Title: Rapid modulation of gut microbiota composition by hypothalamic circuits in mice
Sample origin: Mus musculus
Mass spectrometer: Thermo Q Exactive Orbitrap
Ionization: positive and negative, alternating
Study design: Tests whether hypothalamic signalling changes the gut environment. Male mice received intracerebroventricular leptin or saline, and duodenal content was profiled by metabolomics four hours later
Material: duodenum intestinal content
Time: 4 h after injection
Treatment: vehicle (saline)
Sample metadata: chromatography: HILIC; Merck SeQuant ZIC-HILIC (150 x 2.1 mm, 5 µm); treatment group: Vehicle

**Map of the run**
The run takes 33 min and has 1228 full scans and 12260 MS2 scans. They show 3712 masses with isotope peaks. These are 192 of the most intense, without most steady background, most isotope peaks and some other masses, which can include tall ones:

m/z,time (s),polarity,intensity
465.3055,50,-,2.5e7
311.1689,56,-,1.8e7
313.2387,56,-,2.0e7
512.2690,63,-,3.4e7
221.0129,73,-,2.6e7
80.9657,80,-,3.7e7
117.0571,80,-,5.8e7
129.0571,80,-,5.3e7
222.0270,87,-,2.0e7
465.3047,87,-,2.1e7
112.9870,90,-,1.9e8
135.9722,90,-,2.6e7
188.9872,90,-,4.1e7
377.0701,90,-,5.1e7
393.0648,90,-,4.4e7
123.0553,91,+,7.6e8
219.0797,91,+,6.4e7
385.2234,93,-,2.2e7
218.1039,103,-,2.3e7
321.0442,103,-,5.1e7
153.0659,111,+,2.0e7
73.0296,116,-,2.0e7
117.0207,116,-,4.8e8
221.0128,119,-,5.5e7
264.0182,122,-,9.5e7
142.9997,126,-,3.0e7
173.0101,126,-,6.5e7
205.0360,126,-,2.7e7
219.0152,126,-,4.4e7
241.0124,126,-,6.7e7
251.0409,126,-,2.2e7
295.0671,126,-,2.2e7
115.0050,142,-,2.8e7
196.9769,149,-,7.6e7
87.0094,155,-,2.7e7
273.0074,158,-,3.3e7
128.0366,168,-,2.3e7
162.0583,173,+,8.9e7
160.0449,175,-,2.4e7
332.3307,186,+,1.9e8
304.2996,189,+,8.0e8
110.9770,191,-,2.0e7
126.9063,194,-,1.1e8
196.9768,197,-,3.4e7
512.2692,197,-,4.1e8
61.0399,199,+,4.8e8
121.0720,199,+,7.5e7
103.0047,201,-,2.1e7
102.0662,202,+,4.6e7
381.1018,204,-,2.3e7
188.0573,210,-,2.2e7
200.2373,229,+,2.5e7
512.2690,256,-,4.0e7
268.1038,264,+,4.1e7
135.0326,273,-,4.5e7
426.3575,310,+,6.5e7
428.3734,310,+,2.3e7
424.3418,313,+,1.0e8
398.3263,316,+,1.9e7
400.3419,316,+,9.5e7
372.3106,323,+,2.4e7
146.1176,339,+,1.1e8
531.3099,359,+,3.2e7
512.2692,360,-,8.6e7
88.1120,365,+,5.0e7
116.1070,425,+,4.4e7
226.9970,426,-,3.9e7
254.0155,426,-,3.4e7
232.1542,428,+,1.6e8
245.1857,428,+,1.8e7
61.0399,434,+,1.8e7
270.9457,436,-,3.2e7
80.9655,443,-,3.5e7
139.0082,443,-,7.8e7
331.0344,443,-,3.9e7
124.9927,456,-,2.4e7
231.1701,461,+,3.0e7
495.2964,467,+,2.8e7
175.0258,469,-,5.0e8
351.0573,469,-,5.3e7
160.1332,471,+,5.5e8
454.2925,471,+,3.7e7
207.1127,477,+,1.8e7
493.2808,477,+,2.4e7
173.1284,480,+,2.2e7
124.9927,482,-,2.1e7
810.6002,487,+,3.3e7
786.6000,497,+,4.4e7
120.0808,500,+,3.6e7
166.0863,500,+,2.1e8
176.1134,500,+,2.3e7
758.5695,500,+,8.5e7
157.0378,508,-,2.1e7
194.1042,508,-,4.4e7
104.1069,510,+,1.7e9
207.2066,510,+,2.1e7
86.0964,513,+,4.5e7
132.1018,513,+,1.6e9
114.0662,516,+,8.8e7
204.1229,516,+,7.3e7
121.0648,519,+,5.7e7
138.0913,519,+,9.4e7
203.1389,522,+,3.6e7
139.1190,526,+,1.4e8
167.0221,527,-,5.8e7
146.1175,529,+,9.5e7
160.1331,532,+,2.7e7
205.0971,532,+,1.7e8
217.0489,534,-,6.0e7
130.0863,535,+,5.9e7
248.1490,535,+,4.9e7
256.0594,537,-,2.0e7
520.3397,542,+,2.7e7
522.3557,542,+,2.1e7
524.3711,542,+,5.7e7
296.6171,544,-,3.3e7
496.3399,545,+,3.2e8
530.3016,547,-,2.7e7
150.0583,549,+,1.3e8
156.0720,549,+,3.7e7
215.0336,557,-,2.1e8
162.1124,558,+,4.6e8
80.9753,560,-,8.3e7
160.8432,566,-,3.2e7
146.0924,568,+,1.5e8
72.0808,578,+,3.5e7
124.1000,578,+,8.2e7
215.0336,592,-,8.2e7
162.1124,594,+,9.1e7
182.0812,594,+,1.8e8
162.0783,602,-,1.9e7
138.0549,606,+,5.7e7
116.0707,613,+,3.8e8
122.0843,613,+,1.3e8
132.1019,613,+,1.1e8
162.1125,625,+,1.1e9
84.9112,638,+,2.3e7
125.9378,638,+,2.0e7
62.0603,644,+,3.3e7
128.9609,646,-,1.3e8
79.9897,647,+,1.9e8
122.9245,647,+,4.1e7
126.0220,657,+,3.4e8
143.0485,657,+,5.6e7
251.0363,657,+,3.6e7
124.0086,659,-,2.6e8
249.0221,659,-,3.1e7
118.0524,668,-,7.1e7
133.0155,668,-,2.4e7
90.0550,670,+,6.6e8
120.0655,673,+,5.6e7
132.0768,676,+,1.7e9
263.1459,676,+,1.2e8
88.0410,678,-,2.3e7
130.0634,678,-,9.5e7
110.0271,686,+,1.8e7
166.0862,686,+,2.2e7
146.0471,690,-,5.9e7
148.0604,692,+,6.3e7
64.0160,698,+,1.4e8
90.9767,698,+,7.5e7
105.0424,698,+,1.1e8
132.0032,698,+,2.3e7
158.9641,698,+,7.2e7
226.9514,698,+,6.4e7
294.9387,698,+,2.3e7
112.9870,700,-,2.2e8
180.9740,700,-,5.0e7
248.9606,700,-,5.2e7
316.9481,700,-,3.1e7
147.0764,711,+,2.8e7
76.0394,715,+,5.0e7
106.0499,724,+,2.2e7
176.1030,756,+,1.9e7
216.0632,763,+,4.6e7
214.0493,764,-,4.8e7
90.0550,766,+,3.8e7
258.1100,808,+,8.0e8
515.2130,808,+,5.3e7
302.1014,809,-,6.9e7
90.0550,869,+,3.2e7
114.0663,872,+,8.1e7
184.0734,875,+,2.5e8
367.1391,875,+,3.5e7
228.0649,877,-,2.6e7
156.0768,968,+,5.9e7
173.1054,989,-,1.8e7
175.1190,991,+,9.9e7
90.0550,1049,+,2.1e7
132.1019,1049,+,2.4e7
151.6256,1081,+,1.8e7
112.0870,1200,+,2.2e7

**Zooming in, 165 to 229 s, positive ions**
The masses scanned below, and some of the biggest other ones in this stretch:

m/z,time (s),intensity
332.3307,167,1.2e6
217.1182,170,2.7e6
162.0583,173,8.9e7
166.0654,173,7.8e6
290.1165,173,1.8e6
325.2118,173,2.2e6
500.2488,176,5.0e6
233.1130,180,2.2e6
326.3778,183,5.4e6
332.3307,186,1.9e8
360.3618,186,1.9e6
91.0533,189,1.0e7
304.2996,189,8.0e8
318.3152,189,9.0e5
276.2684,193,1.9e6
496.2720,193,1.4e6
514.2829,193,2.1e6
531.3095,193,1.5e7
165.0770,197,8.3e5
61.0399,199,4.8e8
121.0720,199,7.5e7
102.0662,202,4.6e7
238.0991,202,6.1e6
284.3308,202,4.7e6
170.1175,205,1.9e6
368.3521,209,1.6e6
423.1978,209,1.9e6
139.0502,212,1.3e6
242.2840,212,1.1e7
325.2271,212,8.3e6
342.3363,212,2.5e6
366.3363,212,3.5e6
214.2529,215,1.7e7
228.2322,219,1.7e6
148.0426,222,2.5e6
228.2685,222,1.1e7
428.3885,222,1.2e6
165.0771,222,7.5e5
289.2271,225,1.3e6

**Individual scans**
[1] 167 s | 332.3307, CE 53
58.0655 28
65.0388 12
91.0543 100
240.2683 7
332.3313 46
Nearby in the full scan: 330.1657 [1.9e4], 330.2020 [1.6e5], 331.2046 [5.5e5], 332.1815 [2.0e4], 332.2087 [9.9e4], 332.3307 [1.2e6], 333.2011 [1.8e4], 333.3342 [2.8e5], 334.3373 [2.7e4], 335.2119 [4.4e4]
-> Likely Benzyl-dimethyl-tetradecylammonium, CCCCCCCCCCCCCC[N+](C)(C)Cc1ccccc1 or a close isomer (C23H42N, [M]+). Likely class: Benzene and substituted derivatives.
Ranked candidates for C23H42N [M]+: Benzyl-dimethyl-tetradecylammonium, CCCCCCCCCCCCCC[N+](C)(C)Cc1ccccc1 0.48; other 0.52
Assigned peaks: 332.3313: C23H42N+ (precursor); 240.2683: C16H34N+ loss of C7H8; 91.0543: C7H7+; 65.0388: C5H5+; 58.0655: C3H8N+

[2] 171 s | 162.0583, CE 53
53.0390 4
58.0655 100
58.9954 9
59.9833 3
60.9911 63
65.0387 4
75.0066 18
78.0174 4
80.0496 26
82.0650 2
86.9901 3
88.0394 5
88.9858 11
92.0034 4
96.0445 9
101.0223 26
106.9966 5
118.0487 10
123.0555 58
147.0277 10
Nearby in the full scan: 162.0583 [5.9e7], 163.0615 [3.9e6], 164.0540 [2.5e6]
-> Ion formula probably C6H12NO2S+. Much of the strong signal is not assigned to this ion.

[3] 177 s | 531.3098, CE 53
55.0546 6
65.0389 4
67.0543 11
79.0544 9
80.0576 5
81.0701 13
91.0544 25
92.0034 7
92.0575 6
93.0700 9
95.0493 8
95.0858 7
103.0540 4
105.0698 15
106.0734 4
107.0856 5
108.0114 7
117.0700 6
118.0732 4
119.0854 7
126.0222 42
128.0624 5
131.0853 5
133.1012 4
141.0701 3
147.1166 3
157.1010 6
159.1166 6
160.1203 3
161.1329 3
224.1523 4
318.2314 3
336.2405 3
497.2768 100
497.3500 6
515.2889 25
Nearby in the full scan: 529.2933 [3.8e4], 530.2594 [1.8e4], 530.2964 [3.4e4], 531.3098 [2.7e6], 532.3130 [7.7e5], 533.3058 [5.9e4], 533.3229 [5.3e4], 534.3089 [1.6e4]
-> Ion formula probably C26H47N2O7S+. This ion alone may not settle the call.

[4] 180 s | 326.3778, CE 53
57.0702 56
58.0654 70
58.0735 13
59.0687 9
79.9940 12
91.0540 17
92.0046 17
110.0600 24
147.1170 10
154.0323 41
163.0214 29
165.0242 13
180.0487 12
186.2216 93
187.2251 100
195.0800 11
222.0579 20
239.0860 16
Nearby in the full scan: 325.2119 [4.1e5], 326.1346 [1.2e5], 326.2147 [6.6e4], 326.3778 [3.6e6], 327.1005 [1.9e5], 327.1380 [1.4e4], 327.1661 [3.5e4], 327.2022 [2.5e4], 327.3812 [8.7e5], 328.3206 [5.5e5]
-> Composition C22H48N+; not identified further. Much of the strong signal is not assigned to this ion.

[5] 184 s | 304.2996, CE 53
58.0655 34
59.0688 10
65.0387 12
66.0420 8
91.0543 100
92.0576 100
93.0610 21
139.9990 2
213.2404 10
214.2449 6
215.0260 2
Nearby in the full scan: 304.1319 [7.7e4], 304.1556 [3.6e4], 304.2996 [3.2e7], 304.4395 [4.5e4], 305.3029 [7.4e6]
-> Composition C21H38N+; not identified further. Likely class: Benzene and substituted derivatives.
Assigned peaks: 91.0543: C7H7+; 65.0387: C5H5+; 58.0655: C3H8N+

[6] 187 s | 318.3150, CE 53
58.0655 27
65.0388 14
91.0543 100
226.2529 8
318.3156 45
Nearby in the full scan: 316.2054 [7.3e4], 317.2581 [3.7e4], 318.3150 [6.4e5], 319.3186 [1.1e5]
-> Likely Benzalkonium, CCCCCCCCCCCCC[N+](C)(C)Cc1ccccc1 or a close isomer (C22H40N, [M]+).
Assigned peaks: 318.3156: C22H40N+ (precursor); 226.2529: C15H32N+ loss of C7H8; 91.0543: C7H7+; 65.0388: C5H5+; 58.0655: C3H8N+

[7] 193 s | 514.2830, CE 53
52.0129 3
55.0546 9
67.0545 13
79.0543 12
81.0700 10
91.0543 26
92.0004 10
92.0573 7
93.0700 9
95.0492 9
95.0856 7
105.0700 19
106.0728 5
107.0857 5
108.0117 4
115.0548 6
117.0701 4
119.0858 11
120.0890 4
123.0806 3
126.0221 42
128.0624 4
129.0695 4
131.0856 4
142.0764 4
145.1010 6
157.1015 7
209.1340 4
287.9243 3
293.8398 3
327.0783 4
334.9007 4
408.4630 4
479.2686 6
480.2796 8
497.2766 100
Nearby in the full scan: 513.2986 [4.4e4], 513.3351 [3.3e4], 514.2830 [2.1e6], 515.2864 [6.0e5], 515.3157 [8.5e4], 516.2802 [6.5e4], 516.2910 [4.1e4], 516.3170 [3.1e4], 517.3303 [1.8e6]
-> This mass peaks at the same time as that of scan 3, and together they fit one molecule, C26H43NO7S, as [M+NH4]+ there and [M+H]+ here. So this ion is probably C26H44NO7S+.
Assigned peaks: 157.1015: C12H13+; 145.1010: C11H13+; 131.0856: C10H11+; 129.0695: C10H9+; 126.0221: C2H8NO3S+; 119.0858: C9H11+; 115.0548: C9H7+; 108.0117: C2H6NO2S+; 107.0857: C8H11+; 105.0700: C8H9+; 95.0856: C7H11+; 95.0492: C6H7O+; 93.0700: C7H9+; 91.0543: C7H7+; 81.0700: C6H9+; 79.0543: C6H7+; 67.0545: C5H7+; 55.0546: C4H7+

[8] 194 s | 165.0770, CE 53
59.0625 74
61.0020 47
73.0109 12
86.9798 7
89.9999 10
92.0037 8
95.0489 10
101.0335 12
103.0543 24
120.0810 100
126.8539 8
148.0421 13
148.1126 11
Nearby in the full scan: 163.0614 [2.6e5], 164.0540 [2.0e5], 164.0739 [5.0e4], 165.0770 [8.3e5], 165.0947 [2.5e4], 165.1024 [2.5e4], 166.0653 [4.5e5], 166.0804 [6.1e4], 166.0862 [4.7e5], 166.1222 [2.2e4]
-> Composition C7H9N4O+; not identified further. This scan alone may not settle the call. Much of the strong signal is not assigned to this ion.

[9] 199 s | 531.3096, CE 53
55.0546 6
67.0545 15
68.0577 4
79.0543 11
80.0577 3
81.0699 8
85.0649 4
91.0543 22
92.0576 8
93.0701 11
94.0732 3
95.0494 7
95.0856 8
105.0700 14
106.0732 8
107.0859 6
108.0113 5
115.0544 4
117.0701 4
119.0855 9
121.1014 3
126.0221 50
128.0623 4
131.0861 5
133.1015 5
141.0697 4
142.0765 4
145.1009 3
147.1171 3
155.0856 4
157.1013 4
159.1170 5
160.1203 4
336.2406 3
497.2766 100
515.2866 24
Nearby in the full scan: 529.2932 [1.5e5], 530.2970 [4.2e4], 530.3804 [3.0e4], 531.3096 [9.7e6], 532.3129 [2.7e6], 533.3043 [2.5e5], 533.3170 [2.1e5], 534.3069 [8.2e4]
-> Ion formula probably C26H47N2O7S+. This ion alone may not settle the call.

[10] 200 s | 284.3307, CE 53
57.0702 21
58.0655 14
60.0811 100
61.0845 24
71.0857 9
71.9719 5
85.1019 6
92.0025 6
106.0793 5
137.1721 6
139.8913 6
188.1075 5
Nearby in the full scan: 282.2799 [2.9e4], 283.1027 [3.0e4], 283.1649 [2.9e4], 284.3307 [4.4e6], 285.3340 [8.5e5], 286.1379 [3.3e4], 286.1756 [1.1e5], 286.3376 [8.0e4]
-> Likely cetrimonium, CCCCCCCCCCCCCCCC[N+](C)(C)C or a close isomer (C19H42N, [M]+).
Assigned peaks: 85.1019: C6H13+ loss of C13H29N; 71.0857: C5H11+; 60.0811: C3H10N+; 58.0655: C3H8N+; 57.0702: C4H9+

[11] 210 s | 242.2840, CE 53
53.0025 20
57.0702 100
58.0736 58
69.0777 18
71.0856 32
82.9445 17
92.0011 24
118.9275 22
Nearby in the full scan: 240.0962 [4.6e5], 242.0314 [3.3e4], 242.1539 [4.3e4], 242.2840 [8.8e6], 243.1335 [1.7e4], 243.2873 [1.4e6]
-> Composition C16H36N+; not identified further. This scan alone may not settle the call. Much of the strong signal is not assigned to this ion.

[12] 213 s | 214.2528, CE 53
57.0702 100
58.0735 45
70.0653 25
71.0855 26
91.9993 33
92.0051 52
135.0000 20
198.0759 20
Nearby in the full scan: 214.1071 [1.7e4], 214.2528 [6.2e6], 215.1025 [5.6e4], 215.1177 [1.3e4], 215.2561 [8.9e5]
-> Likely formula C14H28 ([M+NH4]+, ion C14H32N+). Much of the strong signal is not assigned to this ion.

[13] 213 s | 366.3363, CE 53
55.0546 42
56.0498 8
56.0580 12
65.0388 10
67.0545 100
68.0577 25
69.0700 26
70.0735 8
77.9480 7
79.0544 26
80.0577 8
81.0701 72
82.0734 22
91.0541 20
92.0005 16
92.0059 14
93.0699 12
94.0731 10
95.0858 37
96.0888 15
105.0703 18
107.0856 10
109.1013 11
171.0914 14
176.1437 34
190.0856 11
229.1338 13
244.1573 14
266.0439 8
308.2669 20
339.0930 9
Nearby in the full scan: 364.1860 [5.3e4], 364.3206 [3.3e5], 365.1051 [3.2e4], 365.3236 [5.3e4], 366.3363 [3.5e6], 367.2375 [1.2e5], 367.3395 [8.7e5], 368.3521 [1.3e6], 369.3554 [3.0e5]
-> Ion formula probably C23H44NO2+.
Assigned peaks: 176.1437: C12H18N+; 109.1013: C8H13+; 107.0856: C8H11+; 105.0703: C8H9+; 95.0858: C7H11+; 93.0699: C7H9+; 91.0541: C7H7+; 81.0701: C6H9+; 79.0544: C6H7+; 69.0700: C5H9+; 67.0545: C5H7+; 65.0388: C5H5+; 56.0498: C3H6N+; 55.0546: C4H7+

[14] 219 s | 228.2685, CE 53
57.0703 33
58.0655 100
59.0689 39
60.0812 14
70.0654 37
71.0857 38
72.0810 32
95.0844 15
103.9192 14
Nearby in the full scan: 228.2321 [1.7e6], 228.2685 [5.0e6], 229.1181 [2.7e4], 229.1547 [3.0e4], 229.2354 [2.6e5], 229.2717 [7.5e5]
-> Composition C15H34N+; not identified further.
Assigned peaks: 71.0857: C5H11+ loss of C10H23N; 57.0703: C4H9+ loss of C11H25N

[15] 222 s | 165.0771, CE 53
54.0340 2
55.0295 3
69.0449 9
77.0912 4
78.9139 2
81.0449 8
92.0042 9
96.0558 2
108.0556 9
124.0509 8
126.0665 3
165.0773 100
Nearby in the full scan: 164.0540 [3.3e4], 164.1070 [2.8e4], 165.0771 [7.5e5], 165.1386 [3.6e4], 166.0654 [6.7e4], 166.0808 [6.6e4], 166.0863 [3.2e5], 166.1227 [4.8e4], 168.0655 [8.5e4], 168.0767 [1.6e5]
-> Composition C7H9N4O+; not identified further.
Assigned peaks: 165.0773: C7H9N4O+ (precursor); 126.0665: C5H8N3O+ loss of C2HN; 124.0509: C5H6N3O+ loss of C2H3N; 108.0556: C5H6N3+ loss of C2H3NO; 96.0558: C4H6N3+ loss of C3H3NO; 81.0449: C4H5N2+ loss of C3H4N2O; 69.0449: C3H5N2+ loss of C4H4N2O; 55.0295: C2H3N2+ loss of C5H6N2O; 54.0340: C3H4N+ loss of C4H5N3O

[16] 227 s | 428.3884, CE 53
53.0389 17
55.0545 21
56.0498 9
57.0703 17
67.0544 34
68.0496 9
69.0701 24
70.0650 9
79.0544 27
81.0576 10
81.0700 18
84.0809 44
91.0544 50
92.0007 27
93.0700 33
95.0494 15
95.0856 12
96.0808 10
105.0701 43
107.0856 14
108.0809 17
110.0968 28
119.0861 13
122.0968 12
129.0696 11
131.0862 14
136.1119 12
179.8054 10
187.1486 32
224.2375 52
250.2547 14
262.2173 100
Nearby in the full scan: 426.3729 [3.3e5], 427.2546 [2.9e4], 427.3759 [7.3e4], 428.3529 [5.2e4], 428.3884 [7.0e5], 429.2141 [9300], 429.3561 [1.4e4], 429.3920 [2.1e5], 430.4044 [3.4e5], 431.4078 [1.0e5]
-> Ion formula probably C29H50NO+.
Assigned peaks: 262.2173: C17H28NO+ loss of C12H22; 224.2375: C15H30N+; 187.1486: C14H19+; 136.1119: C9H14N+; 131.0862: C10H11+; 129.0696: C10H9+; 122.0968: C8H12N+; 119.0861: C9H11+; 110.0968: C7H12N+; 108.0809: C7H10N+; 107.0856: C8H11+; 105.0701: C8H9+; 96.0808: C6H10N+; 95.0856: C7H11+; 95.0494: C6H7O+; 93.0700: C7H9+; 91.0544: C7H7+; 84.0809: C5H10N+; 81.0700: C6H9+; 79.0544: C6H7+; 70.0650: C4H8N+; 69.0701: C5H9+; 68.0496: C4H6N+; 67.0544: C5H7+; 57.0703: C4H9+; 56.0498: C3H6N+; 55.0545: C4H7+; 53.0389: C4H5+

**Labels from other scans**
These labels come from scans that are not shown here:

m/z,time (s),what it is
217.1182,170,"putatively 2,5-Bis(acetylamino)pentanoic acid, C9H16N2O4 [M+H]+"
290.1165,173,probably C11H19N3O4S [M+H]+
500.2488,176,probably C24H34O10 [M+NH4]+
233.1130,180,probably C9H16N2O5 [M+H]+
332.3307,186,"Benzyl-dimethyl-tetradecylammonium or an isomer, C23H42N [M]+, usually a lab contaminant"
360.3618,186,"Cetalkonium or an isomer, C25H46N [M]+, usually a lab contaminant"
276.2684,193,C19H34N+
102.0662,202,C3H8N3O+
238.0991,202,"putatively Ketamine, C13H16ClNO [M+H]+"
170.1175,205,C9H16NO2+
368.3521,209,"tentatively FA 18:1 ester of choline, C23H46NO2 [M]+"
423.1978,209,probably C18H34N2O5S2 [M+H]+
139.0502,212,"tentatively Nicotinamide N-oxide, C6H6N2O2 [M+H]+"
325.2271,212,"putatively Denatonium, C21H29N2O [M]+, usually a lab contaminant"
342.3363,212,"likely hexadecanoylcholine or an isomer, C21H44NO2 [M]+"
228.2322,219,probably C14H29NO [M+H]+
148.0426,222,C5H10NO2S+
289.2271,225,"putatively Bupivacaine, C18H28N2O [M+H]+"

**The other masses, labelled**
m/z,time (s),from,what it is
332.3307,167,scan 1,"likely Benzyl-dimethyl-tetradecylammonium or an isomer, C23H42N [M]+, usually a lab contaminant"
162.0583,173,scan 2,tentatively C6H12NO2S+ (the spectrum may be mixed)
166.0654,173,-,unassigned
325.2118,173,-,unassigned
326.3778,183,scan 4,probably C22H48N+ (the spectrum may be mixed)
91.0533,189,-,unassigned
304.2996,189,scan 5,C21H38N+
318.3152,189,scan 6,"likely Benzalkonium or an isomer, C22H40N [M]+, usually a lab contaminant"
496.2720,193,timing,probably [M+H-H2O]+ of the molecule that gives 531.3095 (tentatively C26H43NO7S)
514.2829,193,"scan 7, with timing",probably [M+H]+ of the molecule that gives 531.3095 (tentatively C26H43NO7S)
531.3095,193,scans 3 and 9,"tentatively C26H47N2O7S+, which with 514.2829 and 496.2720 fits [M+NH4]+ of C26H43NO7S"
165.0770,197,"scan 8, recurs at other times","probably C7H9N4O+ (the spectrum may be mixed) (perhaps background, or a peak's tail)"
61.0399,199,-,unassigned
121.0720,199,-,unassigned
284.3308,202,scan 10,"likely cetrimonium or an isomer, C19H42N [M]+, usually a lab contaminant"
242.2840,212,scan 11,probably C16H36N+ (the spectrum may be mixed)
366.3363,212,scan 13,tentatively C23H44NO2+
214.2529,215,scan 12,probably C14H28 [M+NH4]+ (the spectrum may be mixed)
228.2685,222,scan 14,C15H34N+
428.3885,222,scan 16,tentatively C29H50NO+
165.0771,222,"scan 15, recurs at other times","C7H9N4O+ (perhaps background, or a peak's tail)"

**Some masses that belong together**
- At 193 s, 3 masses probably come from one molecule, C26H43NO7S: 531.3095 [M+NH4]+, 514.2829 [M+H]+ and 496.2720 [M+H-H2O]+.